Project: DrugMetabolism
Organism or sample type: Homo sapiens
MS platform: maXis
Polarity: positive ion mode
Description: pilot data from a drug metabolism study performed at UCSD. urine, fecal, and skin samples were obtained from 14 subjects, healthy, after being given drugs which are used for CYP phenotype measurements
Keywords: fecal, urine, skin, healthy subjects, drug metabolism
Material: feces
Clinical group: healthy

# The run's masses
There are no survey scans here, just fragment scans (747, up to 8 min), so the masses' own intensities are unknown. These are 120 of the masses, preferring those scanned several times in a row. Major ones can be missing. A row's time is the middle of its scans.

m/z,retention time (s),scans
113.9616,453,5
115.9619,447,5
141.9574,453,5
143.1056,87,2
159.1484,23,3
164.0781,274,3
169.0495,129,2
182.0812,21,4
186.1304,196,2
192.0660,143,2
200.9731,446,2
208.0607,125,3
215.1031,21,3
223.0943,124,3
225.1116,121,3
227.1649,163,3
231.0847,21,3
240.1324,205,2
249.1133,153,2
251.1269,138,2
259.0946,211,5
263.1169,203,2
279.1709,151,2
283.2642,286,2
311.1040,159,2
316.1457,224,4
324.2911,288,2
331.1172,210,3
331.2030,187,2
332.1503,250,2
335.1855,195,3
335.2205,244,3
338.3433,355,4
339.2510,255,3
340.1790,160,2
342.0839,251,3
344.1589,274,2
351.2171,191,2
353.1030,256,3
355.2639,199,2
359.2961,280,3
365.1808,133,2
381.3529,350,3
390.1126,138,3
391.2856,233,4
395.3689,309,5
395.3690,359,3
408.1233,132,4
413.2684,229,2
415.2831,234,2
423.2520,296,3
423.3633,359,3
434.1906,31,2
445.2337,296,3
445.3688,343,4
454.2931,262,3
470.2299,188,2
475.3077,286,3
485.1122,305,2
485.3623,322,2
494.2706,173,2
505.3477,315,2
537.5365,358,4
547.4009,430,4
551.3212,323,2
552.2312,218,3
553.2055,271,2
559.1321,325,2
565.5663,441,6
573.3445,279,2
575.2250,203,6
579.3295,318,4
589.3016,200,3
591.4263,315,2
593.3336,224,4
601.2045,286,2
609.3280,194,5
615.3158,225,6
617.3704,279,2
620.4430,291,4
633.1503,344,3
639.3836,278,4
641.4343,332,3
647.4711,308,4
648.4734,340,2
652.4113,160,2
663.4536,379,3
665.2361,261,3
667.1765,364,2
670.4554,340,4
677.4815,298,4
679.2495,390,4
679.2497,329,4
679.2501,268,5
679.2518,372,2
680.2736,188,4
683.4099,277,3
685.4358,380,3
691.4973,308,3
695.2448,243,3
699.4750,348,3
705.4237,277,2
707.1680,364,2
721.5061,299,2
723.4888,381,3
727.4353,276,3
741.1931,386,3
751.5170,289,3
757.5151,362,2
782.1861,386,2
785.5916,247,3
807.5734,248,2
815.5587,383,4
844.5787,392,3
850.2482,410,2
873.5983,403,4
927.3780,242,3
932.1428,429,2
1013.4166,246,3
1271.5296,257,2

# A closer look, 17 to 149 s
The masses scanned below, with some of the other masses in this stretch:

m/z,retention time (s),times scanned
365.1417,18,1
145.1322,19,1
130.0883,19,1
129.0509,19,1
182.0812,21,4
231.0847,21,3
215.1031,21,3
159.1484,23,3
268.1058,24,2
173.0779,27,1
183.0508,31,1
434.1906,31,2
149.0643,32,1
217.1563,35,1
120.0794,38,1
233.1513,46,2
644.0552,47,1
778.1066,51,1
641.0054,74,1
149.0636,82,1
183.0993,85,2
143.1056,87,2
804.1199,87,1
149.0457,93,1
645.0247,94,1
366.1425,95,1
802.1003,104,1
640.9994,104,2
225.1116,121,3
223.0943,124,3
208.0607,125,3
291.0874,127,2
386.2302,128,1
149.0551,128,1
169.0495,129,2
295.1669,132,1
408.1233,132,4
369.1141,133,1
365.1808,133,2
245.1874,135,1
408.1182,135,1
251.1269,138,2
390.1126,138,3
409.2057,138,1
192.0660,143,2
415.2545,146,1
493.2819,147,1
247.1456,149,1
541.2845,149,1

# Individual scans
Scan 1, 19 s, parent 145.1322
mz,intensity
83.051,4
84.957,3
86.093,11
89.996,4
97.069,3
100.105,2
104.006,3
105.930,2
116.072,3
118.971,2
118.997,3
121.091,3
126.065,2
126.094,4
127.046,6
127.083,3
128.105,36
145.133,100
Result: Losses from the precursor: NH3 to 128.105. Ion formula probably C7H17N2O+. Estimated probability 0.56.

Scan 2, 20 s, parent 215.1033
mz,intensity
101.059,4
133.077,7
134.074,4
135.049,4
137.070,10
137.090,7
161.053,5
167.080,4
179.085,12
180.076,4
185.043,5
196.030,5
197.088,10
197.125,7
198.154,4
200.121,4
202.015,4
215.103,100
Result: Ion formula probably C9H15N2O4+. This scan alone may not settle the call.

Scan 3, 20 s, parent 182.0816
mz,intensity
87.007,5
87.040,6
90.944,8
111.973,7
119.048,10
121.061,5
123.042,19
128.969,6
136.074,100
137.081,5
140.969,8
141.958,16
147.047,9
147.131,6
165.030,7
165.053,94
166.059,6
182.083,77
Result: Best structure, with high confidence: Tyrosine, NC(Cc1ccc(O)cc1)C(=O)O (C9H11NO3, [M+H]+). This scan alone may not settle the call. Estimated probability 0.91.
Candidates for C9H11NO3 [M+H]+, with the chance of each:
- Tyrosine, NC(Cc1ccc(O)cc1)C(=O)O: 0.91
- something else: 0.09

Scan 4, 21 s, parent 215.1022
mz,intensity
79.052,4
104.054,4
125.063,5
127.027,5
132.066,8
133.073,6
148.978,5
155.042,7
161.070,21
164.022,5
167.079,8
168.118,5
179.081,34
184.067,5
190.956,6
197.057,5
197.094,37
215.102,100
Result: Losses from the precursor: 2 H2O to 179.081, 3 H2O to 161.070. Ion formula probably C9H15N2O4+. This scan alone may not settle the call.

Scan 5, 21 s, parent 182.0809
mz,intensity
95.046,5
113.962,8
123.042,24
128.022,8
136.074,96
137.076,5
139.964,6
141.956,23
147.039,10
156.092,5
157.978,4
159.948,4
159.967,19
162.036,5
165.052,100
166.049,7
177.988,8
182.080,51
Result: Losses from the precursor: CH2O2 to 136.074. Best structure, with high confidence: Tyrosine, NC(Cc1ccc(O)cc1)C(=O)O (C9H11NO3, [M+H]+). This scan alone may not settle the call. Estimated probability 0.91.
Candidates for C9H11NO3 [M+H]+, with the chance of each:
- Tyrosine, NC(Cc1ccc(O)cc1)C(=O)O: 0.91
- something else: 0.09

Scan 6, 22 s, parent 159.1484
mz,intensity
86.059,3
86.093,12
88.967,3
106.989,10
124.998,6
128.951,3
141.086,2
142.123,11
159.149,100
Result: Losses from the precursor: NH3 to 142.123. Composition C8H19N2O+; not identified further. This scan alone may not settle the call.

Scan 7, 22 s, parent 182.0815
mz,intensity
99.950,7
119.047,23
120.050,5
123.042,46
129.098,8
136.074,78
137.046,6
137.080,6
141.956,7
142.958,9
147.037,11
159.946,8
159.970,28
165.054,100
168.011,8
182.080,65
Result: Losses from the precursor: NH3 to 165.054, CH2O2 to 136.074. Best structure, with high confidence: Tyrosine, NC(Cc1ccc(O)cc1)C(=O)O (C9H11NO3, [M+H]+). This scan alone may not settle the call. Estimated probability 0.91.
Candidates for C9H11NO3 [M+H]+, with the chance of each:
- Tyrosine, NC(Cc1ccc(O)cc1)C(=O)O: 0.91
- something else: 0.09

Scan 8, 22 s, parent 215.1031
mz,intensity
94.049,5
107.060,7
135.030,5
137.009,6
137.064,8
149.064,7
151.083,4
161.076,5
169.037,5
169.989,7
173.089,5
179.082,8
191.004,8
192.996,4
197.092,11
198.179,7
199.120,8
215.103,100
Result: Losses from the precursor: H2O to 197.092, 2 H2O to 179.082. Ion formula probably C9H15N2O4+. This scan alone may not settle the call.

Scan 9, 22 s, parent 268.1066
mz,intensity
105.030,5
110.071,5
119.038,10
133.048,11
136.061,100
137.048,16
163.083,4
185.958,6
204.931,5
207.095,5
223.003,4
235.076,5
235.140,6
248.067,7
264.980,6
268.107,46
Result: Likely Adenosine, Nc1ncnc2c1ncn2C1OC(CO)C(O)C1O or a close isomer (C10H13N5O4, [M+H]+). This scan alone may not settle the call. Estimated probability 0.72.
Candidates for C10H13N5O4 [M+H]+, with the chance of each:
- Adenosine, Nc1ncnc2c1ncn2C1OC(CO)C(O)C1O: 0.37
- 2-(6-aminopurin-9-yl)oxane-3,4,5-triol, Nc1ncnc2c1ncn2C1OCC(O)C(O)C1O: 0.03
- something else: 0.60

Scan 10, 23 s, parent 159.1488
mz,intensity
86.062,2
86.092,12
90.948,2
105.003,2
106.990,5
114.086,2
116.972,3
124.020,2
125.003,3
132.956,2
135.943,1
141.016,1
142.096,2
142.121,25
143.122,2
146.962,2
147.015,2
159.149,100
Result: Losses from the precursor: NH3 to 142.121. Ion formula probably C8H19N2O+. This scan alone may not settle the call. Estimated probability 0.87.

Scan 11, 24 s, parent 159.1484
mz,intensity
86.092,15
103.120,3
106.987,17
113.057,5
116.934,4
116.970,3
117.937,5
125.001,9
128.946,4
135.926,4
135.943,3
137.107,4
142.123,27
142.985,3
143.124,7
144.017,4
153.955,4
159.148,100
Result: Ion formula probably C8H19N2O+. This scan alone may not settle the call.

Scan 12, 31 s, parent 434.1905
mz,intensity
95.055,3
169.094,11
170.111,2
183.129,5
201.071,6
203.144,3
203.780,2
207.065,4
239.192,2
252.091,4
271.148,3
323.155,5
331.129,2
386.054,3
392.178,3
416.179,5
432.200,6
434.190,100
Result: Losses from the precursor: H2O to 416.179, C2H2O to 392.178. No confident formula. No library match.

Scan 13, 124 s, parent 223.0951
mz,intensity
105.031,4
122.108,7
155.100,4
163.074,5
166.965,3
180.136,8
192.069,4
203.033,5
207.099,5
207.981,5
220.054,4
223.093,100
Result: Losses from the precursor: C2H4O2 to 163.074. Ion formula probably C10H16NaO4+. This scan alone may not settle the call.

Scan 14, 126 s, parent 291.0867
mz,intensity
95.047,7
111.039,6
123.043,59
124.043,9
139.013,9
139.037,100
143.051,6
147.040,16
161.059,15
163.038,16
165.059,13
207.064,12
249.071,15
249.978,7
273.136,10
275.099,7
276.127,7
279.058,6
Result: C15H15O6+; most likely C15H14O6 as [M+H]+. No structure assigned. This scan alone may not settle the call. Estimated probability 0.84.
Candidates for C15H14O6 [M+H]+, with the chance of each:
- epicatechin, Oc1cc(O)c2c(c1)OC(c1ccc(O)c(O)c1)C(O)C2: 0.24
- 3`,4,4`,5,7-Pentahydroxyflavan, Oc1cc(O)c2c(c1)OC(c1ccc(O)c(O)c1)CC2O: 0.03
- something else: 0.73

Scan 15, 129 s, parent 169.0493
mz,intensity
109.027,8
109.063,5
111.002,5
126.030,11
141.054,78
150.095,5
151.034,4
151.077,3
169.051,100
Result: Losses from the precursor: CO to 141.054. [M+H]+ of C8H8O4, probably 2,6-Dimethoxyquinone, COC1=CC(=O)C=C(OC)C1=O. Estimated probability 0.73.
Candidates for C8H8O4 [M+H]+, with the chance of each:
- 2,6-Dimethoxyquinone, COC1=CC(=O)C=C(OC)C1=O: 0.73
- 2,5-Dimethoxy-1,4-benzoquinone, COC1=CC(=O)C(OC)=CC1=O: 0.08
- 3,5-dimethoxycyclohexa-3,5-diene-1,2-dione, COC1=CC(=O)C(=O)C(OC)=C1: 0.03
- 4,5-dimethoxycyclohexa-3,5-diene-1,2-dione, COC1=CC(=O)C(=O)C=C1OC: 0.03
- something else: 0.13

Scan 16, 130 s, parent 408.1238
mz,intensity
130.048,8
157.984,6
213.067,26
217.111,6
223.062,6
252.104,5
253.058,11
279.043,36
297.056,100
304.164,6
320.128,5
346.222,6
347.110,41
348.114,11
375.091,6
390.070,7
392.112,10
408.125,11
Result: Formula candidates: C18H22N3O6S+ 0.14. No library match.

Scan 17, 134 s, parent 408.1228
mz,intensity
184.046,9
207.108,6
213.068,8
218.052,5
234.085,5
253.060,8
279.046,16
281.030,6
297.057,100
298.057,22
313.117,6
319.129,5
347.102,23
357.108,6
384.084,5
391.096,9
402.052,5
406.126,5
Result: Formula candidates: C18H22N3O6S+ 0.79. If right, neutral C18H21N3O6S, [M+H]+. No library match.

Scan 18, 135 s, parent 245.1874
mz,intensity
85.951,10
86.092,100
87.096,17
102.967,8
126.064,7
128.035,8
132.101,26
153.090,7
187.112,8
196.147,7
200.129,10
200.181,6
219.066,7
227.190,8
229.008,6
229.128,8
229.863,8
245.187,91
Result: Losses from the precursor: C2H7N to 200.129. C12H25N2O3+; most likely C12H24N2O3 as [M+H]+. No structure assigned.

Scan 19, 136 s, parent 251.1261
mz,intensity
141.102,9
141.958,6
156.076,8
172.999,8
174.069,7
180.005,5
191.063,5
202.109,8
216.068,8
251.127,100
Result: Ion formula probably C12H20NaO4+. Another ion of the same compound would help confirm this.

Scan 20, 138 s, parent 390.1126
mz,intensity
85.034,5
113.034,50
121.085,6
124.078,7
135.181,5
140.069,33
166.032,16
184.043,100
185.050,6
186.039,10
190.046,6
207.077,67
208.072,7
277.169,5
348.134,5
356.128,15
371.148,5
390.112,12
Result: Likely cefprozil, CC=CC1=C(C(=O)O)N2C(=O)C(NC(=O)C(N)c3ccc(O)cc3)C2SC1 or a close isomer (C18H19N3O5S, [M+H]+). Estimated probability 0.75.

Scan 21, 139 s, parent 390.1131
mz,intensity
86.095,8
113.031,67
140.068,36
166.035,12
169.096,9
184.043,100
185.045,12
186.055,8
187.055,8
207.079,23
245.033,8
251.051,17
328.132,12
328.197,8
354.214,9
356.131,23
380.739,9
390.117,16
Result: [M+H]+ of C18H19N3O5S; a weak lead is cefprozil, CC=CC1=C(C(=O)O)N2C(=O)C(NC(=O)C(N)c3ccc(O)cc3)C2SC1 or something close to it. Estimated probability 0.58.

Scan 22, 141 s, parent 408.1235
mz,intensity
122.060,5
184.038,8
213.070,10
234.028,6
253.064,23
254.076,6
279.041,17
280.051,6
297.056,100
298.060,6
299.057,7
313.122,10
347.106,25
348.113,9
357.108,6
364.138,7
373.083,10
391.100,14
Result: Formula candidates: C15H26N3O6S2+ 0.10; C21H23NNaO4S+ 0.09. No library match.

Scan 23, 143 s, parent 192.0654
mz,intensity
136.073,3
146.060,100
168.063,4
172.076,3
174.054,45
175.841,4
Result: Losses from the precursor: H2O to 174.054, CH2O2 to 146.060. [M+H]+ of C10H9NO3, probably (2-oxo-2,3-dihydro-1H-indol-3-yl)acetic acid, O=C(O)CC1C(O)=Nc2ccccc21. Estimated probability 0.77.
Candidates for C10H9NO3 [M+H]+, with the chance of each:
- (2-oxo-2,3-dihydro-1H-indol-3-yl)acetic acid, O=C(O)CC1C(O)=Nc2ccccc21: 0.77
- 4-hydroxy-1,2-dihydroquinoline-2-carboxylic acid, O=C(O)C1C=C(O)c2ccccc2N1: 0.03
- something else: 0.20

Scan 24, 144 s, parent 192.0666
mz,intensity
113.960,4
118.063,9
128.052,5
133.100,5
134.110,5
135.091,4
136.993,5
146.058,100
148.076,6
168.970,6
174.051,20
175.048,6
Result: [M+H]+ of C10H9NO3, probably (2-oxo-2,3-dihydro-1H-indol-3-yl)acetic acid, O=C(O)CC1C(O)=Nc2ccccc21. Estimated probability 0.73. Class: Indoles and derivatives. This scan alone may not settle the call.
Candidates for C10H9NO3 [M+H]+, with the chance of each:
- (2-oxo-2,3-dihydro-1H-indol-3-yl)acetic acid, O=C(O)CC1C(O)=Nc2ccccc21: 0.73
- 4-hydroxy-1,2-dihydroquinoline-2-carboxylic acid, O=C(O)C1C=C(O)c2ccccc2N1: 0.03
- something else: 0.24

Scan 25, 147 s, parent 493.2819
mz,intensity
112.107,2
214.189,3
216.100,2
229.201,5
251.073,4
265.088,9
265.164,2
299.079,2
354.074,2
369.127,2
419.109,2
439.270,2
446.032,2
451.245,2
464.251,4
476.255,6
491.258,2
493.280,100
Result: Losses from the precursor: NH3 to 476.255. Formula candidates: C25H41N4O4S+ 0.18. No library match.

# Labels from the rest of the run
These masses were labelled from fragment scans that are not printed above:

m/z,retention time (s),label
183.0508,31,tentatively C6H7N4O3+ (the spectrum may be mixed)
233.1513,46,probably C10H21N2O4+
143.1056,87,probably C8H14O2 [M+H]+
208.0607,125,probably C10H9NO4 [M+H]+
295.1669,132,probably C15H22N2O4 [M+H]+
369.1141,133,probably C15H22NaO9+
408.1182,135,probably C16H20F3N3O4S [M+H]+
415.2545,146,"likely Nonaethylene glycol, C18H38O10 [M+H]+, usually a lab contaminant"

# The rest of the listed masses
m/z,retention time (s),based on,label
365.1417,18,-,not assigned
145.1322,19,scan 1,tentatively C7H17N2O+
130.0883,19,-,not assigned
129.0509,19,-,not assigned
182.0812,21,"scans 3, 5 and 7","likely Tyrosine, C9H11NO3 [M+H]+"
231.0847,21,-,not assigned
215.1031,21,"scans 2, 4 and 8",tentatively C9H15N2O4+
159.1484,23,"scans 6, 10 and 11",probably C8H19N2O+
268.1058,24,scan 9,"likely Adenosine or an isomer, C10H13N5O4 [M+H]+"
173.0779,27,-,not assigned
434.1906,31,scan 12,not assigned
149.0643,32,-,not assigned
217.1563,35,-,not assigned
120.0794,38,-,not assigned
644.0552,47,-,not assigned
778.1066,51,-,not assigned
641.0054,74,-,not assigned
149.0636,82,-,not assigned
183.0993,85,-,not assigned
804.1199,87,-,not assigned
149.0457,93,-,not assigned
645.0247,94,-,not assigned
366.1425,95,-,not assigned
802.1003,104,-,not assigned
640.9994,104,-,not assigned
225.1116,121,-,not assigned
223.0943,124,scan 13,tentatively C10H16NaO4+
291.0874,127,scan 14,probably C15H14O6 [M+H]+
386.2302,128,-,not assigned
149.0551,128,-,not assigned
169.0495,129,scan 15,"likely 2,6-Dimethoxyquinone, C8H8O4 [M+H]+"
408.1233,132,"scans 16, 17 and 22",not assigned
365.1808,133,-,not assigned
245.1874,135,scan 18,probably C12H24N2O3 [M+H]+
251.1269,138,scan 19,tentatively C12H20NaO4+
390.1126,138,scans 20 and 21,"likely cefprozil or an isomer, C18H19N3O5S [M+H]+"
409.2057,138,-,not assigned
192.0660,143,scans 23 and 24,"likely (2-oxo-2,3-dihydro-1H-indol-3-yl)acetic acid, C10H9NO3 [M+H]+"
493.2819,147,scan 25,not assigned
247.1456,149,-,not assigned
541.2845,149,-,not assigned